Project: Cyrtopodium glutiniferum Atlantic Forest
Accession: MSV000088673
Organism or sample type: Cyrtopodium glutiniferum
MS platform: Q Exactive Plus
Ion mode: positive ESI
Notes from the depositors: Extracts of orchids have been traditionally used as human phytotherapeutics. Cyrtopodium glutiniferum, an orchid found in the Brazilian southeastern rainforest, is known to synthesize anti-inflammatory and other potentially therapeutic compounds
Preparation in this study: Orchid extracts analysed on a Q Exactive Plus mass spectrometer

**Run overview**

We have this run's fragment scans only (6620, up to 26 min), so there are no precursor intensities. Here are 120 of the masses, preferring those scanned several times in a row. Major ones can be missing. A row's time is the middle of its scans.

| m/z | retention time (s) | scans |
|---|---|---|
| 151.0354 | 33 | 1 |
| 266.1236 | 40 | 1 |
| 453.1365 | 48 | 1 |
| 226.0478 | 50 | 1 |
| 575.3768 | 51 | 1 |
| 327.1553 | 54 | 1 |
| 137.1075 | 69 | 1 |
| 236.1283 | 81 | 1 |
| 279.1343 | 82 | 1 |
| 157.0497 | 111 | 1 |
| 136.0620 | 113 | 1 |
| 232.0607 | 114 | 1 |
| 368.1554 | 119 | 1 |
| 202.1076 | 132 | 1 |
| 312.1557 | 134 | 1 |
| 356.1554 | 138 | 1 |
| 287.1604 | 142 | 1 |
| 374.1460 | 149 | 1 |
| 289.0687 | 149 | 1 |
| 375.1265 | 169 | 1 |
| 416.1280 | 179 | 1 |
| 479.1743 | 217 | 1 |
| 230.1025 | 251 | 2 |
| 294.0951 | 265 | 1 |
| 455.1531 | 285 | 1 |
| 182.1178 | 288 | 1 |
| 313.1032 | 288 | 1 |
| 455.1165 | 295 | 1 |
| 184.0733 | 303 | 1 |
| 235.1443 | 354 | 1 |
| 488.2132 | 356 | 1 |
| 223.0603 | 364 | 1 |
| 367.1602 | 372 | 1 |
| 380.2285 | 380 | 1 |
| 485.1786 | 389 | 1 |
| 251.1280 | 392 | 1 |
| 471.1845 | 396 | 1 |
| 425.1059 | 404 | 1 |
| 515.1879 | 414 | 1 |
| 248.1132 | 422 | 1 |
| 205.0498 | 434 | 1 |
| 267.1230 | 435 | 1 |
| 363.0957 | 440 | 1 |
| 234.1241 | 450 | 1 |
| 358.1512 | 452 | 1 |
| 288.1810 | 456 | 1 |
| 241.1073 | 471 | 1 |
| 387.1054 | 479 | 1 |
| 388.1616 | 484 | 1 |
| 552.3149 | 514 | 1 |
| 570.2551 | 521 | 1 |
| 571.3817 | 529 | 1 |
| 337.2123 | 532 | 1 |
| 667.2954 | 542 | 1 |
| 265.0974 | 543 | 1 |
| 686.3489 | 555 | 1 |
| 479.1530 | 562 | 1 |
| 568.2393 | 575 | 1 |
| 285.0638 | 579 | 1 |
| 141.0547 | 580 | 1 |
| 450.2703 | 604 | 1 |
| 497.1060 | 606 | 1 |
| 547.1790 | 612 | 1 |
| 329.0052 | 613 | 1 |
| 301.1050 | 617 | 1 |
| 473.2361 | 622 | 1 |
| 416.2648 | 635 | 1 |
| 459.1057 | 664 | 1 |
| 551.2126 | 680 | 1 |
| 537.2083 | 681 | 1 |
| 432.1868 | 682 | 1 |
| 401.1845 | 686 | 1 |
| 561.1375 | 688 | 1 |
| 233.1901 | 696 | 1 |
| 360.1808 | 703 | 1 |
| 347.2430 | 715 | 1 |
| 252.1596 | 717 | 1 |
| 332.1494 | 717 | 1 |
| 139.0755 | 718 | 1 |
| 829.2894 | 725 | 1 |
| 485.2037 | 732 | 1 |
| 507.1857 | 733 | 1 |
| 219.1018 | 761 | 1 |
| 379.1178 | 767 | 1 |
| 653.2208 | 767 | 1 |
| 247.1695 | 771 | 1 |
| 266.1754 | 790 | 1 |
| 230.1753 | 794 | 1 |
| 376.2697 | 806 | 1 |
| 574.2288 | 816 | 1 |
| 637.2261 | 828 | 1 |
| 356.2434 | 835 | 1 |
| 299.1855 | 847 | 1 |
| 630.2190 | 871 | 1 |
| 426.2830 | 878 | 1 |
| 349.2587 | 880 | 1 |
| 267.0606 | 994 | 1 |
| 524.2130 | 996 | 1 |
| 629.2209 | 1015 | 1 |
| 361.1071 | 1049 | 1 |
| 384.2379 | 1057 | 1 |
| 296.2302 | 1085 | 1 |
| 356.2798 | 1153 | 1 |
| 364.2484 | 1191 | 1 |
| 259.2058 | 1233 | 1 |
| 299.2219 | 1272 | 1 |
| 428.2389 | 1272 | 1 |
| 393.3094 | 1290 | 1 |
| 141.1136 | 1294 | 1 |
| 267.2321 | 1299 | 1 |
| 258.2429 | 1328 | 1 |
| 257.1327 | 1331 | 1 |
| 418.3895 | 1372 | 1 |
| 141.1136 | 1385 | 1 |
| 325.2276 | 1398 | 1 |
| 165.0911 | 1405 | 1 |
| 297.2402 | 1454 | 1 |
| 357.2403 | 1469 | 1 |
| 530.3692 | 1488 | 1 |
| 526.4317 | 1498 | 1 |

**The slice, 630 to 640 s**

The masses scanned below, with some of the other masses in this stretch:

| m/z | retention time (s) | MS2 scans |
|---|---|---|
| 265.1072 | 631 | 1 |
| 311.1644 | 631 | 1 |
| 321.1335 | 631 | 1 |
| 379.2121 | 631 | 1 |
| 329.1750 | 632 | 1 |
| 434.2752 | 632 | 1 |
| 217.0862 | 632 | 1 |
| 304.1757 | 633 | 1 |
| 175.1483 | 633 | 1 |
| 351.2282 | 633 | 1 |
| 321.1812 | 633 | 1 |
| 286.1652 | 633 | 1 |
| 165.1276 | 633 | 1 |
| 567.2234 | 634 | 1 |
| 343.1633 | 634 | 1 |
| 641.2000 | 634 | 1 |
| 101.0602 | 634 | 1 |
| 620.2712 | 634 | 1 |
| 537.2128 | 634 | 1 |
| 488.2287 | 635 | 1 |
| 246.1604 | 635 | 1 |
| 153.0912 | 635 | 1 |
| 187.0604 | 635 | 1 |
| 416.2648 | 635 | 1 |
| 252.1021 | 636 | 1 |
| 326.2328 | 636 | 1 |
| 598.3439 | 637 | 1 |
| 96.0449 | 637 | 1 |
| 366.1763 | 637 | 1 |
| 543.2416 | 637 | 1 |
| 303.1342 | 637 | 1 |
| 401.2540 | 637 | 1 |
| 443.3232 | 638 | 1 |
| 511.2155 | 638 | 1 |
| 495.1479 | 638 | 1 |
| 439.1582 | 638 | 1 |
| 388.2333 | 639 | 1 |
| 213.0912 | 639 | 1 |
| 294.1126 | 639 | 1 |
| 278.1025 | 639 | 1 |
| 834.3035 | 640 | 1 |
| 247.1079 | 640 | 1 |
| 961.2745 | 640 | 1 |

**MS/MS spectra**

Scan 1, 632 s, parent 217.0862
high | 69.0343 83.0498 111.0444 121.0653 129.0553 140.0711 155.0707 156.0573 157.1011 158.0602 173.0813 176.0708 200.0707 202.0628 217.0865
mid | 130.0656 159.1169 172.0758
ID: Composition C13H13O3+; not identified further. Estimated probability 0.96.

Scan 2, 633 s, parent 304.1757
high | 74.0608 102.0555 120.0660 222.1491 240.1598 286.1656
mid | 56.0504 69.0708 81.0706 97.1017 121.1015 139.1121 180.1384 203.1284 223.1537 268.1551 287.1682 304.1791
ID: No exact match. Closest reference: 3-hydroxynonanoyl threonine, CCCCCCC(O)CC(=O)NC(C(=O)O)C(C)O ([M+H]+ 276.1805), shifted by +27.9949 (+CO). Formula C14H25NO6, [M+H]+. The formula is firmer than the structure.

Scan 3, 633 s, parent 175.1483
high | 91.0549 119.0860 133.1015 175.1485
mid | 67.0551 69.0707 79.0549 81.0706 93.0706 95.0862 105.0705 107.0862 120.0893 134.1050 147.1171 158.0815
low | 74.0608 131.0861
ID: Composition C13H19+; not identified further. Estimated probability 1.00.

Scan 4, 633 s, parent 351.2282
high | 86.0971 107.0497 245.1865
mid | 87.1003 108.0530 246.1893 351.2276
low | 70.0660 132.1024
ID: Ion C19H31N2O4+, likely [M+H]+ of C19H30N2O4; structure open. Estimated probability 0.99. Class: Carboxylic acids and derivatives.

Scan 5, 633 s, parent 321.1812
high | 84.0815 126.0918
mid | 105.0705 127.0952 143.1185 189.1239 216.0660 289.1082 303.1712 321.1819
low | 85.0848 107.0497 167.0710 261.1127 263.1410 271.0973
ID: Assigned product ions: 189.1239 C8H17N2O3+, 126.0918 C7H12NO+, 84.0815 C5H10N+. Ion C17H25N2O4+, likely [M+H]+ of C17H24N2O4; structure open. Estimated probability 0.84. Class: Carboxylic acids and derivatives.
Structure candidates for C17H24N2O4 [M+H]+, most likely first: CC(=O)NCCCCC(NC(=O)CCc1ccccc1)C(=O)O (in silico): 0.11 | CC(=O)NC(CCCCNC(=O)CCc1ccccc1)C(=O)O (in silico): 0.04 | none of these: 0.85

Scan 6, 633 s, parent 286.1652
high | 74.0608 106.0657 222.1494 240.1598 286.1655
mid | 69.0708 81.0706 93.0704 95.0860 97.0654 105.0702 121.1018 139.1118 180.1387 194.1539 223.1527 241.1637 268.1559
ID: Appears at about the same time as scan 2, and together they fit one molecule, C14H25NO6, as [M+H]+ there and [M+H-H2O]+ here. That would make the ion C14H24NO5+.

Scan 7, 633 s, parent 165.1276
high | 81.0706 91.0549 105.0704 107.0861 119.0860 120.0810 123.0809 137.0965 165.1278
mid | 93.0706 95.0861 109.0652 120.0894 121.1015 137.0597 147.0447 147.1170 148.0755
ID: Losses from the precursor: C2H4 to 137.0965, C3H6 to 123.0809, C2H6O to 119.0860, C4H8 to 109.0652. Small ions: 137.0965 C9H13O+, 120.0810 C8H10N+, 119.0860 C9H11+, 105.0704 C8H9+, 91.0549 C7H7+.

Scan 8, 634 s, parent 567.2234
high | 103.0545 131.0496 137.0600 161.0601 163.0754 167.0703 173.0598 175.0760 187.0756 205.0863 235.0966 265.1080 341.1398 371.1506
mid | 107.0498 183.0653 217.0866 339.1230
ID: Assigned ions: 175.0760 C11H11O2+, 167.0703 C9H11O3+, 137.0600 C8H9O2+, 131.0496 C9H7O+. Composition C31H35O10+; not identified further. Estimated probability 0.99.

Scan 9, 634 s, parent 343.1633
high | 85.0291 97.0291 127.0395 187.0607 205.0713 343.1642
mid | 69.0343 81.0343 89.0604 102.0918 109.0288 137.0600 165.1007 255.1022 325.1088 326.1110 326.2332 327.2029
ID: Comes out with scan 5, and together they fit one molecule, C17H24N2O4, as [M+H]+ there and [M+Na]+ here. The ion is then C17H24N2NaO4+.

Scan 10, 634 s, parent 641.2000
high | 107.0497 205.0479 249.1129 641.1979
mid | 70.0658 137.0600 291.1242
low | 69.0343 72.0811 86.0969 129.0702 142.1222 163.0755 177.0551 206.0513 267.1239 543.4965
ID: Small ions: 129.0702 C10H9+, 107.0497 C7H7O+, 86.0969 C5H12N+, 72.0811 C4H10N+, 70.0658 C4H8N+.

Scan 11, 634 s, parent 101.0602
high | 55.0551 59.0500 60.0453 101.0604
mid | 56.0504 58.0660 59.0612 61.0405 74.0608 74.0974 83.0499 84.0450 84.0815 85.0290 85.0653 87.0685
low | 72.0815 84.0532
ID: Losses from the precursor: H2O to 83.0499, C2H2O to 59.0500, CH2O2 to 55.0551. Small ions: 85.0653 C5H9O+, 85.0290 C4H5O2+, 83.0499 C5H7O+.

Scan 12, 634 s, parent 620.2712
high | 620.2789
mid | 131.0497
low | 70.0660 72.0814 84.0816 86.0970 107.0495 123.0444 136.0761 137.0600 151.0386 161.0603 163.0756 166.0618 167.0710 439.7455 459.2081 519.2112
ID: Small ions: 167.0710 C9H11O3+, 107.0495 C7H7O+, 86.0970 C5H12N+, 84.0816 C5H10N+, 72.0814 C4H10N+.

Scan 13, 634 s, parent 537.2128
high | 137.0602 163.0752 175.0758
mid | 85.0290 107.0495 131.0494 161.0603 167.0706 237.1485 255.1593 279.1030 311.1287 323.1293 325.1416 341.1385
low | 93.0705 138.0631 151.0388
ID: Tentative composition C30H33O9+. Estimated probability 0.77.
Structure candidates for C30H34O10 [M+H-H2O]+, most likely first: COc1cc(C(O)C(CO)Oc2ccc(C3Oc4c(OC)cc(C=CCO)cc4C3CO)cc2OC)ccc1O: 0.18 | none of these: 0.82

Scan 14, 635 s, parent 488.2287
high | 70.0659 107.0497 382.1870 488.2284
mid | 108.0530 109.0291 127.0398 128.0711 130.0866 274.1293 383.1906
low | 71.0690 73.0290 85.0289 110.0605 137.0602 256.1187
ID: Small ions: 130.0866 C6H12NO2+, 128.0711 C6H10NO2+, 127.0398 C6H7O3+, 109.0291 C6H5O2+, 107.0497 C7H7O+.

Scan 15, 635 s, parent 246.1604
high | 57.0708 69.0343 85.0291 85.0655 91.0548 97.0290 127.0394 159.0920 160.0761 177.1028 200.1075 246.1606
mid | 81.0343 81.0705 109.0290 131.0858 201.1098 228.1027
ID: Small ions: 160.0761 C10H10NO+, 159.0920 C10H11N2+, 91.0548 C7H7+, 85.0655 C5H9O+, 81.0343 C5H5O+. Tentative formulas, best first: C14H20N3O+, score 0.41.

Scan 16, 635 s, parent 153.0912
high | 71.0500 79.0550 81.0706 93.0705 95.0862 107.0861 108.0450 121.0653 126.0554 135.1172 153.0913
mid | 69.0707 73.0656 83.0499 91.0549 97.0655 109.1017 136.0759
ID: Losses from the precursor: CH4O to 121.0653, CO2 to 109.1017, CH2O2 to 107.0861, C2H4O2 to 93.0705. Ion C9H13O2+, likely [M+H]+ of C9H12O2; structure open. Estimated probability 0.85.

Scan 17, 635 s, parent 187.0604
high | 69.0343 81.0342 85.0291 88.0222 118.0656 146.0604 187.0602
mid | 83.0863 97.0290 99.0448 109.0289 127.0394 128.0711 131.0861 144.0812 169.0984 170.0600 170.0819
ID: Losses from the precursor: C2H4O2 to 127.0394. Composition C8H11O5+; not identified further. This scan alone may not settle the call. Some main peaks are unassigned, so the spectrum may be mixed.

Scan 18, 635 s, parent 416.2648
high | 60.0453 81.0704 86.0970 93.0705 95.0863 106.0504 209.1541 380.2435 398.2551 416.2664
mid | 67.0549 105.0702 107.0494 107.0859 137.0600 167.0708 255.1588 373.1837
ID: Losses from the precursor: H2O to 398.2551. Assigned product ions: 398.2551 C21H36NO6+, 106.0504 C3H8NO3+, 86.0970 C5H12N+, 60.0453 C2H6NO+. Ion C21H38NO7+, likely [M+H]+ of C21H37NO7; structure open. Estimated probability 0.84.

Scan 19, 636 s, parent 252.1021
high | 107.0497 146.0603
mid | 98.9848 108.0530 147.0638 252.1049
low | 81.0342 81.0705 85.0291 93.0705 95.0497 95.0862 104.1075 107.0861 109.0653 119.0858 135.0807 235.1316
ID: Ion C16H14NO2+, likely [M+H]+ of C16H13NO2; structure open. Estimated probability 0.77.
Structure candidates for C16H13NO2 [M+H]+, most likely first: 1-[(4-hydroxyphenyl)methyl]indole-3-carbaldehyde, O=Cc1cn(Cc2ccc(O)cc2)c2ccccc12: 0.10 | none of these: 0.90

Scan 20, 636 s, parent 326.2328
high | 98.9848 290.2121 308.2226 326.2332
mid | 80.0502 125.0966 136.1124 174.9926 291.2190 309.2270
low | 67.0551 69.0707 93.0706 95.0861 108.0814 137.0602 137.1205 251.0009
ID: Losses from the precursor: H2O to 308.2226, 2 H2O to 290.2121. Ion C18H32NO4+, likely [M+H]+ of C18H31NO4; structure open. Estimated probability 0.85.
Structure candidates for C18H31NO4 [M+H]+, most likely first: 8-[3-(7-carboxyheptyl)-1H-azirin-2-yl]octanoic acid, O=C(O)CCCCCCCC1=C(CCCCCCCC(=O)O)N1: 0.09 | 10-Nitrolinoleic acid, CCCCCC=CCC(=CCCCCCCCC(=O)O)[N+](=O)[O-]: 0.04 | none of these: 0.87

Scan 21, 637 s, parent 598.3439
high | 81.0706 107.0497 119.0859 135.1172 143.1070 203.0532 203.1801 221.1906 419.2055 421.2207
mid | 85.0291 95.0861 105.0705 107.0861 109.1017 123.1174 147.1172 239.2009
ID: Ion C27H52NO13+, likely [M+NH4]+ of C27H48O13; structure open. Estimated probability 0.99.

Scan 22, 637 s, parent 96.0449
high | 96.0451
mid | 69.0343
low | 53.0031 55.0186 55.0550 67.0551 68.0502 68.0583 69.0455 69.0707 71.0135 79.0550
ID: Losses from the precursor: HCN to 69.0343, CO to 68.0502. Small ions: 68.0502 C4H6N+.

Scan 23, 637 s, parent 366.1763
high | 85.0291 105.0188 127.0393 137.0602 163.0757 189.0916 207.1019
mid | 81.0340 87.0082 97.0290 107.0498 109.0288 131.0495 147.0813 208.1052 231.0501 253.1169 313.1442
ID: Tentative formulas, best first: C15H28NO9+, score 0.87. If right, neutral C15H24O9, [M+NH4]+. Assuming C15H28NO9+: fragments: 207.1019 C12H15O3+, 189.0916 C12H13O2+, 163.0757 C10H11O2+, 85.0291 C4H5O2+.

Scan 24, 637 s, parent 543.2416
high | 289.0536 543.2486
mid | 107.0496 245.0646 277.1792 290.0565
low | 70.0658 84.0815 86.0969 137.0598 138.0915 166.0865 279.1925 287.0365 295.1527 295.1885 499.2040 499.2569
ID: Small ions: 107.0496 C7H7O+, 86.0969 C5H12N+, 84.0815 C5H10N+, 70.0658 C4H8N+.

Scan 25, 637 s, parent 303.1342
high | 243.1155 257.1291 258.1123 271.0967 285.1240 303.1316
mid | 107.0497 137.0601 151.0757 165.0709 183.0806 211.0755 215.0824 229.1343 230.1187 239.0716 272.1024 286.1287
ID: Losses from the precursor: H2O to 285.1240, CH3NO to 258.1123, CH2O2 to 257.1291, C2H2O3 to 229.1343. Small ions: 165.0709 C13H9+, 107.0497 C7H7O+.

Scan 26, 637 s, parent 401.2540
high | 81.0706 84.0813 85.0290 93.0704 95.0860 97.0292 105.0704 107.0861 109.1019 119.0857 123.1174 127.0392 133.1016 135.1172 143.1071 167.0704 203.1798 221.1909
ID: Losses from the precursor: C6H12O6 to 221.1909. Small ions: 135.1172 C10H15+, 119.0857 C9H11+, 107.0861 C8H11+, 93.0704 C7H9+, 81.0706 C6H9+.

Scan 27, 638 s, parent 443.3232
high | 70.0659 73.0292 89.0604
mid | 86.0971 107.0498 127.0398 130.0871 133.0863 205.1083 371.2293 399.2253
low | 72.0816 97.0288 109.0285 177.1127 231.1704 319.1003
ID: Ion C22H43N4O5+, likely [M+H]+ of C22H42N4O5; structure open. Estimated probability 0.92. Class: Polypeptides. This scan alone may not settle the call.
Structure candidates for C22H42N4O5 [M+H]+, most likely first: CC(C)CC(NC(=O)C(NC(=O)C(CC(C)C)NC(=O)C(N)C(C)C)C(C)C)C(=O)O: 0.10 | none of these: 0.90

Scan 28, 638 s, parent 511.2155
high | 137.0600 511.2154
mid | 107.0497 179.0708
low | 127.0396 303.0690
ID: Small ions: 107.0497 C7H7O+.

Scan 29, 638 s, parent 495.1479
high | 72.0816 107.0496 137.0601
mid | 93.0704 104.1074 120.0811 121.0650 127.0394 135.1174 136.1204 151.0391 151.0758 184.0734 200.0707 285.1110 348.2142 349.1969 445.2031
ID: Small ions: 135.1174 C10H15+, 121.0650 C8H9O+, 120.0811 C8H10N+, 107.0496 C7H7O+, 104.1074 C5H14NO+.

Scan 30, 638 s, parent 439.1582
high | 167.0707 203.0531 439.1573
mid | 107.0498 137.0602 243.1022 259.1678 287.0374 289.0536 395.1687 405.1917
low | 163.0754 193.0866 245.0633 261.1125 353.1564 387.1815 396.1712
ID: Losses from the precursor: CO2 to 395.1687. Tentative composition C19H28NaO10+. Estimated probability 0.51.

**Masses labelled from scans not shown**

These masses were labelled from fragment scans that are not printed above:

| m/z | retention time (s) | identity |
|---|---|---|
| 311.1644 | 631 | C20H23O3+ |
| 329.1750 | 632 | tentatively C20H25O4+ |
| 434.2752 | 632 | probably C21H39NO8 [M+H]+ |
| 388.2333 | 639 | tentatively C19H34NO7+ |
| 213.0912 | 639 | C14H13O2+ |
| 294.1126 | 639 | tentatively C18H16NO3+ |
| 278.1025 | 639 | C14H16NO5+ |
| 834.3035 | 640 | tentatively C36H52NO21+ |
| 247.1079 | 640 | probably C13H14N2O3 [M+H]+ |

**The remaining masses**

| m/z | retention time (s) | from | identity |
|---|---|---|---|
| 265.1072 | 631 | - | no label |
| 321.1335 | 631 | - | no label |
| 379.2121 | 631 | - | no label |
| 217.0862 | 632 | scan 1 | C13H13O3+ |
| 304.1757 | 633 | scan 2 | probably C14H25NO6 [M+H]+ |
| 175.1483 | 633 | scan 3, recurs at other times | C13H19+ (perhaps background, or a peak's tail) |
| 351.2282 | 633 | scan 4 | probably C19H30N2O4 [M+H]+ |
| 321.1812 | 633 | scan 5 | probably C17H24N2O4 [M+H]+ |
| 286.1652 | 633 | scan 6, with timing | probably [M+H-H2O]+ of the molecule that gives 304.1757 (C14H25NO6) |
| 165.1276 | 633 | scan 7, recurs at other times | no label (perhaps background, or a peak's tail) |
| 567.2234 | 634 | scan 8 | C31H35O10+ |
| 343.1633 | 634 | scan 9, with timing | probably [M+Na]+ of the molecule that gives 321.1812 (C17H24N2O4) |
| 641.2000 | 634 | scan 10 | no label |
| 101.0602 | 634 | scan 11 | no label |
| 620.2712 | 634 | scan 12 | no label |
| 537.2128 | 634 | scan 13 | tentatively C30H33O9+ |
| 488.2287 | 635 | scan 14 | no label |
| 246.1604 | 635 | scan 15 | no label |
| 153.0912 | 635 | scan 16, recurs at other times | probably C9H12O2 [M+H]+ (perhaps background, or a peak's tail) |
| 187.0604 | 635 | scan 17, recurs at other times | probably C8H11O5+ (the spectrum may be mixed) (perhaps background, or a peak's tail) |
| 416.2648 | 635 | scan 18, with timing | probably [M+H-H2O]+ of the molecule that gives 434.2752 (C21H39NO8) |
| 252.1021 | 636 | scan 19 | probably C16H13NO2 [M+H]+ |
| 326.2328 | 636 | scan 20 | probably C18H31NO4 [M+H]+ |
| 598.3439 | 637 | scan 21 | probably C27H48O13 [M+NH4]+ |
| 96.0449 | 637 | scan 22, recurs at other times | no label (perhaps background, or a peak's tail) |
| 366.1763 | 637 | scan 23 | no label |
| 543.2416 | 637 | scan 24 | no label |
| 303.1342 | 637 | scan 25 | no label |
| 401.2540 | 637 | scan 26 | no label |
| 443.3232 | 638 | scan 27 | probably C22H42N4O5 [M+H]+ |
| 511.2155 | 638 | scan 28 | no label |
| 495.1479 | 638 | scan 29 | no label |
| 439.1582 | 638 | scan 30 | tentatively C19H28NaO10+ |
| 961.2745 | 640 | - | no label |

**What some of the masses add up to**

- At 632 s, 2 masses probably come from one molecule, C21H39NO8: 434.2752 [M+H]+ and 416.2648 [M+H-H2O]+.
- At 633 s, 2 masses probably come from one molecule, C14H25NO6: 304.1757 [M+H]+ and 286.1652 [M+H-H2O]+.
- At 633 s, 2 masses probably come from one molecule, C17H24N2O4: 321.1812 [M+H]+ and 343.1633 [M+Na]+.